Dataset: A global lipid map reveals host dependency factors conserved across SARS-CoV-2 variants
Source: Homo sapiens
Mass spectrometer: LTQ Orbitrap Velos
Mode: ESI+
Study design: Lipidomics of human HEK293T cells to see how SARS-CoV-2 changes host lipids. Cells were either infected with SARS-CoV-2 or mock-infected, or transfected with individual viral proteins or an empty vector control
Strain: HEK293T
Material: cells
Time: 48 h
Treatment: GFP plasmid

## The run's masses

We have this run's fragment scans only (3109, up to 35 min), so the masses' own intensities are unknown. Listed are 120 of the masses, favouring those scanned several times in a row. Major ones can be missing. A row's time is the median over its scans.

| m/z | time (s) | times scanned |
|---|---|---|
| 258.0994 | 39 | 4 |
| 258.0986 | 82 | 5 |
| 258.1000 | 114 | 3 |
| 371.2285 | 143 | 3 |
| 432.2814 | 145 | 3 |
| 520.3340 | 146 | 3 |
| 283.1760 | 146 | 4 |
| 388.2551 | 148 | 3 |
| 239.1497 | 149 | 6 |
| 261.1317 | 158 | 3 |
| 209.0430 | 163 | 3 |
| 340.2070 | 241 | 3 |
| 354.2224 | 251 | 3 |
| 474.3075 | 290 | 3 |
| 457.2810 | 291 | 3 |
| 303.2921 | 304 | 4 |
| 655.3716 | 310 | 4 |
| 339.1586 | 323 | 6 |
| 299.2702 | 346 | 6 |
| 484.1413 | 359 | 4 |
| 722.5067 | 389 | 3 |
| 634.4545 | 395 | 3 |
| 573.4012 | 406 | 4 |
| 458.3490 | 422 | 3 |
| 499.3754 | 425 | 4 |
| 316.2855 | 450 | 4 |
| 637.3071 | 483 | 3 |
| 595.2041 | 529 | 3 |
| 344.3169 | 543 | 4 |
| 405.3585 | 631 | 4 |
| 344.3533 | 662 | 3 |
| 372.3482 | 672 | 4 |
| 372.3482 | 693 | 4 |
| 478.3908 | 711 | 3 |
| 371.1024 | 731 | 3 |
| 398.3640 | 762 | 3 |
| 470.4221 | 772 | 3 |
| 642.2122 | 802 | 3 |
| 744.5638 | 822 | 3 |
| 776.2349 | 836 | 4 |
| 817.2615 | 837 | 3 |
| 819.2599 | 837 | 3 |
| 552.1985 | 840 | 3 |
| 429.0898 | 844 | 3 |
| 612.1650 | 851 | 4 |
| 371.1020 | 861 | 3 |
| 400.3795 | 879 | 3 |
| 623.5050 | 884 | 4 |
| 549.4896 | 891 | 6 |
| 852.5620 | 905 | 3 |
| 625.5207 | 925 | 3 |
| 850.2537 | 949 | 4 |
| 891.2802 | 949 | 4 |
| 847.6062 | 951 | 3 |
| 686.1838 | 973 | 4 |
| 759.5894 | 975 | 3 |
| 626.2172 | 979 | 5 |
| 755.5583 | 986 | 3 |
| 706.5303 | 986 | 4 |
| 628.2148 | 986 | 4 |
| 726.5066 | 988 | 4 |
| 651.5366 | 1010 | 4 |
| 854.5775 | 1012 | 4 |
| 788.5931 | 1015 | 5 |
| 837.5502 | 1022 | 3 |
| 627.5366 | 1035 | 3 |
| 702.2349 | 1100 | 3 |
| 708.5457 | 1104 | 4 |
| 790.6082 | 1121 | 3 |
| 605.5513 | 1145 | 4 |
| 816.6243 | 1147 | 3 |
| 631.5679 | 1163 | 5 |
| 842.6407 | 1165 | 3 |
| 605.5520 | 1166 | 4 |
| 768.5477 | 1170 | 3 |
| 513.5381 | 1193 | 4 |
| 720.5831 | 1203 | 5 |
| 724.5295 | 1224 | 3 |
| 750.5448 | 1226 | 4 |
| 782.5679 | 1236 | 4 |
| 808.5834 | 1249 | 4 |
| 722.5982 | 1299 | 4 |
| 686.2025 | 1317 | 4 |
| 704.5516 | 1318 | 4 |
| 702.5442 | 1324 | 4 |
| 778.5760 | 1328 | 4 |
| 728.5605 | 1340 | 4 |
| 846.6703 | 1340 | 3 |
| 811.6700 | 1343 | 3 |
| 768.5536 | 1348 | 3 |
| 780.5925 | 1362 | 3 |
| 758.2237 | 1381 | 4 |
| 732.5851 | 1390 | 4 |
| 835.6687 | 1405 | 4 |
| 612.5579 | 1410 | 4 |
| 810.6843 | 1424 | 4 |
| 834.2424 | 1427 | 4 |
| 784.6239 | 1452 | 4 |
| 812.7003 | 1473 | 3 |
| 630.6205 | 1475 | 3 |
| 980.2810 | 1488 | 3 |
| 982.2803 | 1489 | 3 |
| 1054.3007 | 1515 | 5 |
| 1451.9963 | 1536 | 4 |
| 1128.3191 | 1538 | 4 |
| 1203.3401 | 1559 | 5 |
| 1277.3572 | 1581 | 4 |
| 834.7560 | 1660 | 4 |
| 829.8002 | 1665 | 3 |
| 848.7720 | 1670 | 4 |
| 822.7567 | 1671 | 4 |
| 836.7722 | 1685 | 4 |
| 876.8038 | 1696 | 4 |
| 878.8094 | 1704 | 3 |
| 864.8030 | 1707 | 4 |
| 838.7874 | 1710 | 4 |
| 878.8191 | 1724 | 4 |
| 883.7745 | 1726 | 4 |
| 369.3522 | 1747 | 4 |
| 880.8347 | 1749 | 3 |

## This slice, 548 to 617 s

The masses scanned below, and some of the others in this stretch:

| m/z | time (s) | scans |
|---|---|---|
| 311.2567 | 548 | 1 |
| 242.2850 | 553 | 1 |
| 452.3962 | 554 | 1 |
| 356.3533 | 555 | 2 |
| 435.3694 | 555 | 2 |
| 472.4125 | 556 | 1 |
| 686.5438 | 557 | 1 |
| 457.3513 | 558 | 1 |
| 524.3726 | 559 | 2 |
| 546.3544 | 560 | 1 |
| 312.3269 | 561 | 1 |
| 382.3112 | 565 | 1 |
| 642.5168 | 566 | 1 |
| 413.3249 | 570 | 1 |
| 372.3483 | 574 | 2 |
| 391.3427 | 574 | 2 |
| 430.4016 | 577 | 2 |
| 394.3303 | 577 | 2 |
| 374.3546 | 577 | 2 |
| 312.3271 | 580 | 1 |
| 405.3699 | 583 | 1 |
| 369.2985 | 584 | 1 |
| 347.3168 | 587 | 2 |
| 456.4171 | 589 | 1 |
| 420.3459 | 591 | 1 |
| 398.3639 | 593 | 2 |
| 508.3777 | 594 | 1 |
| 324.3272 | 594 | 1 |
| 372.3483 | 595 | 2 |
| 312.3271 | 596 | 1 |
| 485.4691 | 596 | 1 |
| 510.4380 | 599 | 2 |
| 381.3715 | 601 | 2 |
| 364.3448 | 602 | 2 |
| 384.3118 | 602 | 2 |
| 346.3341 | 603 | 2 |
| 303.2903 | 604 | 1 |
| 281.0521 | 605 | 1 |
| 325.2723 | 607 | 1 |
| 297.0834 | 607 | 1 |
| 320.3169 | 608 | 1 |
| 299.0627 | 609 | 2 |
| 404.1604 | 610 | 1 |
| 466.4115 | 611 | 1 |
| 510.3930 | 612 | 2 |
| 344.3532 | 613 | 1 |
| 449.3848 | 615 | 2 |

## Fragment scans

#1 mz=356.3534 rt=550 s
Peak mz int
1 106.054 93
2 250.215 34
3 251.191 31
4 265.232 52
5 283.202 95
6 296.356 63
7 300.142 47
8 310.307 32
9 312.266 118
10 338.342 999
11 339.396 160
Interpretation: The ion is C22H46NO2+. (p = 0.98).
Peak formulas, by exact mass: 338.342 C22H44NO+ (H2O lost)

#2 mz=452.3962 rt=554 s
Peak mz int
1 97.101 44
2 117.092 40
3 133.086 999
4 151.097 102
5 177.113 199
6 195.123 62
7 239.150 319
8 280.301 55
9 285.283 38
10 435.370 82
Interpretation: Ion C24H54NO6+, likely [M+NH4]+ of C24H50O6; structure open. (p = 0.94).
Possible structures for C24H50O6 [M+NH4]+ (probability): CCCCCCCCCCCCCCOCCOCCOCCOCCOCCO, p=0.55; something else, p=0.45
Peak formulas, by exact mass: 97.101 C7H13+; 117.092 C6H13O2+; 151.097 C6H15O4+; 195.123 C8H19O5+; 239.150 C10H23O6+; 435.370 C24H51O6+ (NH3 lost)

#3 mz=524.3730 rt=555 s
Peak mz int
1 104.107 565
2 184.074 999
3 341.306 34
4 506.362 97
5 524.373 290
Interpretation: lysophosphatidylcholine; LPC 18:0; C26H54NO7P; [M+H]+.
Peak formulas, by exact mass: 104.107 C5H14NO+; 184.074 C5H15NO4P+; 506.362 C26H53NO6P+ (H2O lost); 524.373 precursor

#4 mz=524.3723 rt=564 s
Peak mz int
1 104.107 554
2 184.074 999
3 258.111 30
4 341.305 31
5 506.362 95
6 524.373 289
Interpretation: LPC 18:0, C26H54NO7P, [M+H]+; lysophosphatidylcholine by its class-specific fragments.
Peak formulas, by exact mass: 104.107 C5H14NO+; 184.074 C5H15NO4P+; 506.362 C26H53NO6P+ (H2O lost); 524.373 precursor

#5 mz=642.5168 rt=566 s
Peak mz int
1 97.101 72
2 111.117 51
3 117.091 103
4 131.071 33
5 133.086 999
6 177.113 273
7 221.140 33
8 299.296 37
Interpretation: Ion C33H72NO10+, likely [M+NH4]+ of C33H68O10; structure open. (p = 0.99). Class: Organooxygen compounds.
Peak formulas, by exact mass: 97.101 C7H13+; 111.117 C8H15+; 117.091 C6H13O2+; 133.086 C6H13O3+; 177.113 C8H17O4+

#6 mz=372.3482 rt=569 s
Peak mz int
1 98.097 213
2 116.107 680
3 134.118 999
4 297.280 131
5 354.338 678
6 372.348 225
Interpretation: Ion C22H46NO3+, likely [M+H]+ of C22H45NO3; structure open. (p = 0.99). Class: Fatty Acyls.
Possible structures for C22H45NO3 [M+H]+ (probability): N,N-bis(2-hydroxypropyl)hexadecanamide, CCCCCCCCCCCCCCCC(=O)N(CC(C)O)CC(C)O, p=0.47; something else, p=0.53
Peak formulas, by exact mass: 98.097 C6H12N+; 116.107 C6H14NO+; 134.118 C6H16NO2+; 297.280 C19H37O2+ (C3H9NO lost); 354.338 C22H44NO2+ (H2O lost); 372.348 precursor

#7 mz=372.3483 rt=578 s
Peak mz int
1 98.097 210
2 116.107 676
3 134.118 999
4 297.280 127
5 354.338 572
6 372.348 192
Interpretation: Ion C22H46NO3+, likely [M+H]+ of C22H45NO3; structure open. (p = 0.99). Class: Fatty Acyls.
Possible structures for C22H45NO3 [M+H]+ (probability): N,N-bis(2-hydroxypropyl)hexadecanamide, CCCCCCCCCCCCCCCC(=O)N(CC(C)O)CC(C)O, p=0.47; something else, p=0.53
Peak formulas, by exact mass: 98.097 C6H12N+; 116.107 C6H14NO+; 134.118 C6H16NO2+; 297.280 C19H37O2+ (C3H9NO lost); 354.338 C22H44NO2+ (H2O lost); 372.348 precursor

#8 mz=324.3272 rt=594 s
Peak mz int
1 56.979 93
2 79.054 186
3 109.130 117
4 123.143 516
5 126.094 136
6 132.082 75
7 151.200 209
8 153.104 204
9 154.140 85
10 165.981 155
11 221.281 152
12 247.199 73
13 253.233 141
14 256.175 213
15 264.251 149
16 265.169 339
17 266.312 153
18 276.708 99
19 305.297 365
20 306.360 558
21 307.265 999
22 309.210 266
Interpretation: Best ion formula, uncertain: C21H42NO+. This scan alone may not settle the call. Some main peaks are unassigned, so the spectrum may be mixed.

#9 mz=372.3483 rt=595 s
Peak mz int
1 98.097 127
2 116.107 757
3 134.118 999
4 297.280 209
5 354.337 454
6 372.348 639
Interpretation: Ion C22H46NO3+, likely [M+H]+ of C22H45NO3; structure open. (p = 0.99). Class: Fatty Acyls.
Possible structures for C22H45NO3 [M+H]+ (probability): N,N-bis(2-hydroxypropyl)hexadecanamide, CCCCCCCCCCCCCCCC(=O)N(CC(C)O)CC(C)O, p=0.47; something else, p=0.53
Peak formulas, by exact mass: 98.097 C6H12N+; 116.107 C6H14NO+; 134.118 C6H16NO2+; 297.280 C19H37O2+ (C3H9NO lost); 354.337 C22H44NO2+ (H2O lost); 372.348 precursor

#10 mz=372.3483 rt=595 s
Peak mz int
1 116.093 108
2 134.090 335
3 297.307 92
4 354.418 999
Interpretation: Best ion formula, uncertain: C22H46NO3+. Some main peaks are unassigned, so the spectrum may be mixed.

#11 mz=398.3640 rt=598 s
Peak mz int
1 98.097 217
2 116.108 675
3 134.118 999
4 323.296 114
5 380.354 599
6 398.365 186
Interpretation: Tentatively the lipid FA 18:1 amide of diisopropanolamine (C24H47NO3, [M+H]+). (p = 0.62).
Peak formulas, by exact mass: 98.097 C6H12N+; 116.108 C6H14NO+; 134.118 C6H16NO2+; 323.296 C21H39O2+ (C3H9NO lost); 380.354 C24H46NO2+ (H2O lost); 398.365 precursor

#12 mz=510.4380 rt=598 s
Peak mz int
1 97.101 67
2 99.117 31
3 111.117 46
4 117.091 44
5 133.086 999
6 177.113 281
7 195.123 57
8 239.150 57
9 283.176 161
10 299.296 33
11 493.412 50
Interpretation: [M+NH4]+ of C27H56O7; a weak lead is CCCCCCCCCCCCCCCOCCOCCOCCOCCOCCOCCO or something close to it. (p = 0.53). Class: Organooxygen compounds.
Possible structures for C27H56O7 [M+NH4]+ (probability): CCCCCCCCCCCCCCCOCCOCCOCCOCCOCCOCCO, p=0.27; something else, p=0.73
Peak formulas, by exact mass: 97.101 C7H13+; 111.117 C8H15+; 117.091 C6H13O2+; 195.123 C8H19O5+; 239.150 C10H23O6+; 283.176 C12H27O7+; 493.412 C27H57O7+ (NH3 lost)

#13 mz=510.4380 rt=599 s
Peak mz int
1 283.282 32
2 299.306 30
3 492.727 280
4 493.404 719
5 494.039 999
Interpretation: The ion is C27H60NO7+. This scan alone may not settle the call. Some main peaks are unassigned, so the spectrum may be mixed.

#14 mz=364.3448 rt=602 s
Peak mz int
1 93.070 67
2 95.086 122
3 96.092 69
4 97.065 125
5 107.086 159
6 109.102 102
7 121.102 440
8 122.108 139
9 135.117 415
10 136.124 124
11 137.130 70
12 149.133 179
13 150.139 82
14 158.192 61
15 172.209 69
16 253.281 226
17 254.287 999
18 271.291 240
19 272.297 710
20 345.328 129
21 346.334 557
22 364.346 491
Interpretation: Precursor loses H2O to 346.334. Small ions: 149.133 C11H17+, 135.117 C10H15+, 121.102 C9H13+, 109.102 C8H13+, 107.086 C8H11+, 97.065 C6H9O+, 95.086 C7H11+, 93.070 C7H9+.

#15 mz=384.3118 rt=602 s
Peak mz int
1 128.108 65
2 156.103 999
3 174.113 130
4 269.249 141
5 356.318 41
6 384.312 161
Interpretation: The ion is C22H42NO4+. (p = 0.99).
Peak formulas, by exact mass: 128.108 C7H14NO+; 156.103 C8H14NO2+; 174.113 C8H16NO3+; 269.249 C17H33O2+; 356.318 C21H42NO3+ (CO lost); 384.312 precursor

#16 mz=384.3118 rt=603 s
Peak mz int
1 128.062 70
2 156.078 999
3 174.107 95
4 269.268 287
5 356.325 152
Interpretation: The ion is C22H42NO4+. This scan alone may not settle the call. (p = 0.97)

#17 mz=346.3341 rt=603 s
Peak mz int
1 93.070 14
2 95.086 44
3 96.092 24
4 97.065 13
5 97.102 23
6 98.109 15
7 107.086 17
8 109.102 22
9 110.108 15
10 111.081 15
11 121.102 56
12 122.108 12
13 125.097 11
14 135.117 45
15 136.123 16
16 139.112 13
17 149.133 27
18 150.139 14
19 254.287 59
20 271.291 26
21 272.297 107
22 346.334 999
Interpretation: Small ions: 139.112 C9H15O+, 135.117 C10H15+, 125.097 C8H13O+, 121.102 C9H13+, 111.081 C7H11O+, 109.102 C8H13+, 107.086 C8H11+, 97.065 C6H9O+, 95.086 C7H11+, 93.070 C7H9+.

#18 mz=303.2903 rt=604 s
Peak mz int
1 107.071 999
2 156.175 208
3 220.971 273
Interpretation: Best ion formula, uncertain: C18H39O3+. (p = 0.52).
Peak formulas, by exact mass: 107.071 C4H11O3+

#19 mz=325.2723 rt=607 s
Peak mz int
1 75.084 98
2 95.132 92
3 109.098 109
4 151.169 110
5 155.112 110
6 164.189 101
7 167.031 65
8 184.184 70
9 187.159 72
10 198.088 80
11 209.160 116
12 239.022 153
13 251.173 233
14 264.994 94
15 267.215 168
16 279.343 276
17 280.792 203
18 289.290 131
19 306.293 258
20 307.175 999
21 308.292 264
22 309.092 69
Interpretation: Best ion formula, uncertain: C18H38NaO3+. Another ion of the same compound would help confirm this. Some main peaks are unassigned, so the spectrum may be mixed.

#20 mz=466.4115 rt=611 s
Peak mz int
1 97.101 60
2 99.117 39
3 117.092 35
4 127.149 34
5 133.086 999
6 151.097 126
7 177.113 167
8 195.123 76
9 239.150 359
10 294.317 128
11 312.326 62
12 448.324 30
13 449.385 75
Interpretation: Ion C25H56NO6+, likely [M+NH4]+ of C25H52O6; structure open. (p = 0.97). Class: Organooxygen compounds.
Possible structures for C25H52O6 [M+NH4]+ (probability): CCCCCCCCCCCCCCCOCCOCCOCCOCCOCCO, p=0.44; something else, p=0.56
Peak formulas, by exact mass: 97.101 C7H13+; 151.097 C6H15O4+; 195.123 C8H19O5+; 239.150 C10H23O6+; 449.385 C25H53O6+ (NH3 lost)

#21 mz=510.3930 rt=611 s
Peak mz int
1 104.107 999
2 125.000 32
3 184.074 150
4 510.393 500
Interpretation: Probably LPC O-18:0, C26H56NO6P, as [M+H]+. (p = 0.75).
Peak formulas, by exact mass: 104.107 C5H14NO+; 184.074 C5H15NO4P+; 510.393 precursor

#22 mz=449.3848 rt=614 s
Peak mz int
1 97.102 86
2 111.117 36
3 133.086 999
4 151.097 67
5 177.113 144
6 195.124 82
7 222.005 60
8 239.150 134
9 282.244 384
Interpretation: Appears at about the same time as scan 20, and together they fit one molecule, C25H52O6, as [M+NH4]+ there and [M+H]+ here. [M+H]+ of C25H52O6; a weak lead is CCCCCCCCCCCCCCCOCCOCCOCCOCCOCCO or something close to it. (p = 0.51). Class: Organooxygen compounds.
Possible structures for C25H52O6 [M+H]+ (probability): CCCCCCCCCCCCCCCOCCOCCOCCOCCOCCO, p=0.47; CC(C)CCCC(C)CCCC(C)CCOCCOCCOCCOCCOCCO, p=0.08; something else, p=0.45
Peak formulas, by exact mass: 97.102 C7H13+; 151.097 C6H15O4+; 195.124 C8H19O5+; 239.150 C10H23O6+

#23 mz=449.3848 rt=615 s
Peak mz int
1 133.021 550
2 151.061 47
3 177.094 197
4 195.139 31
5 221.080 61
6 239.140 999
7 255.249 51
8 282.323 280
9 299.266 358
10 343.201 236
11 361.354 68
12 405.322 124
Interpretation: Comes out with scan 20, and the two masses fit one molecule, C25H52O6, as [M+NH4]+ there and [M+H]+ here. That would make the ion C25H53O6+.

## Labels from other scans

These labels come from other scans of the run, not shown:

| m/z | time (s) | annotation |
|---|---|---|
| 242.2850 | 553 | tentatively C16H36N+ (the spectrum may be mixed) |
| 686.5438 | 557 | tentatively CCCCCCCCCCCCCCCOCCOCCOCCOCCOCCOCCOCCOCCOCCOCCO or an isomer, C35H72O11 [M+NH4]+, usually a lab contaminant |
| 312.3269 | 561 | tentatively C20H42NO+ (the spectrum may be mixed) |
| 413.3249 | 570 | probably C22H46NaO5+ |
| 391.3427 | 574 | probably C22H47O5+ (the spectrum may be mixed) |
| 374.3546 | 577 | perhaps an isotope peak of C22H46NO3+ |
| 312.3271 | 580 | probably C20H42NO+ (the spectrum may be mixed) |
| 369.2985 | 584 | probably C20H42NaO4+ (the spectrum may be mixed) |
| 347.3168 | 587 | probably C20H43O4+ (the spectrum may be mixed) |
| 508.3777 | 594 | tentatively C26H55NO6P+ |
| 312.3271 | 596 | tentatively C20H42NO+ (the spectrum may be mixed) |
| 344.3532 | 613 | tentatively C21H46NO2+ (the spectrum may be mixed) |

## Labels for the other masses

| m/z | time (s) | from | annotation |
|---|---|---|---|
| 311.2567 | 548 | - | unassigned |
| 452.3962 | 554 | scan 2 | probably C24H50O6 [M+NH4]+ |
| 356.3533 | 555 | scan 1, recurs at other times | C22H46NO2+ (perhaps background, or a peak's tail) |
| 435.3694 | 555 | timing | probably [M+H]+ of the molecule that gives 452.3962 (C24H50O6) |
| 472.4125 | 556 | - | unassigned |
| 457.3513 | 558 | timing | probably [M+Na]+ of the molecule that gives 452.3962 (C24H50O6) |
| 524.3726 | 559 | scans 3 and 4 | LPC 18:0, C26H54NO7P [M+H]+ |
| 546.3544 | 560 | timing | probably [M+Na]+ of the molecule that gives 524.3726 (LPC 18:0) |
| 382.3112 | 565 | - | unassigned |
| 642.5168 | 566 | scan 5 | probably C33H68O10 [M+NH4]+ |
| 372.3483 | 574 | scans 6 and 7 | probably C22H45NO3 [M+H]+ |
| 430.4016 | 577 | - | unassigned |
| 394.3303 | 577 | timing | probably [M+Na]+ of the molecule that gives 372.3483 (C22H45NO3) |
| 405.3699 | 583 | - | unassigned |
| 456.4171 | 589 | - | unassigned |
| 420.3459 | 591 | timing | probably [M+Na]+ of the molecule that gives 398.3639 (tentatively FA 18:1 amide of diisopropanolamine), usually a lab contaminant |
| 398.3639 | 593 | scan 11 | tentatively FA 18:1 amide of diisopropanolamine, C24H47NO3 [M+H]+, usually a lab contaminant |
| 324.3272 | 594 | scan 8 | tentatively C21H42NO+ (the spectrum may be mixed) |
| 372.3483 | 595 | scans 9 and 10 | probably C22H45NO3 [M+H]+ |
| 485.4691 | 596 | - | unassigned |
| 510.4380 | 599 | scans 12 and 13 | tentatively CCCCCCCCCCCCCCCOCCOCCOCCOCCOCCOCCO or an isomer, C27H56O7 [M+NH4]+, usually a lab contaminant |
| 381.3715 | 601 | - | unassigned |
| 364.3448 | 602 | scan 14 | unassigned |
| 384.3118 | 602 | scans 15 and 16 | C22H42NO4+ |
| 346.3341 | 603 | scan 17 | unassigned |
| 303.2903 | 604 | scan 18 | tentatively C18H39O3+ |
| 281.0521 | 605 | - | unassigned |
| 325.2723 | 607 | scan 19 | tentatively C18H38NaO3+ (the spectrum may be mixed) |
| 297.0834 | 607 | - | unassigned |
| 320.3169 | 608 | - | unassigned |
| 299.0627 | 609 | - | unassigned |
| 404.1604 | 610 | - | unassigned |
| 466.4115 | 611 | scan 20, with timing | probably [M+NH4]+ of the molecule that gives 449.3848 (tentatively CCCCCCCCCCCCCCCOCCOCCOCCOCCOCCO or an isomer), usually a lab contaminant |
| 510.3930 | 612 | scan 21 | likely LPC O-18:0, C26H56NO6P [M+H]+ |
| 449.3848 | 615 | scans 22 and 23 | tentatively CCCCCCCCCCCCCCCOCCOCCOCCOCCOCCO or an isomer, C25H52O6 [M+H]+, usually a lab contaminant |

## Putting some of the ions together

- At 554 s, 3 masses probably come from one molecule, C24H50O6: 452.3962 [M+NH4]+, 435.3694 [M+H]+ and 457.3513 [M+Na]+.
- At 559 s, 2 masses probably come from one molecule, LPC 18:0 (C26H54NO7P): 524.3726 [M+H]+ and 546.3544 [M+Na]+.
- At 574 s, 2 masses probably come from one molecule, C22H45NO3: 372.3483 [M+H]+ and 394.3303 [M+Na]+.
- At 593 s, 2 masses probably come from one molecule, tentatively FA 18:1 amide of diisopropanolamine (C24H47NO3), usually a lab contaminant: 398.3639 [M+H]+ and 420.3459 [M+Na]+.
- At 615 s, 2 masses probably come from one molecule, tentatively CCCCCCCCCCCCCCCOCCOCCOCCOCCOCCO or an isomer (C25H52O6), usually a lab contaminant: 449.3848 [M+H]+ and 466.4115 [M+NH4]+.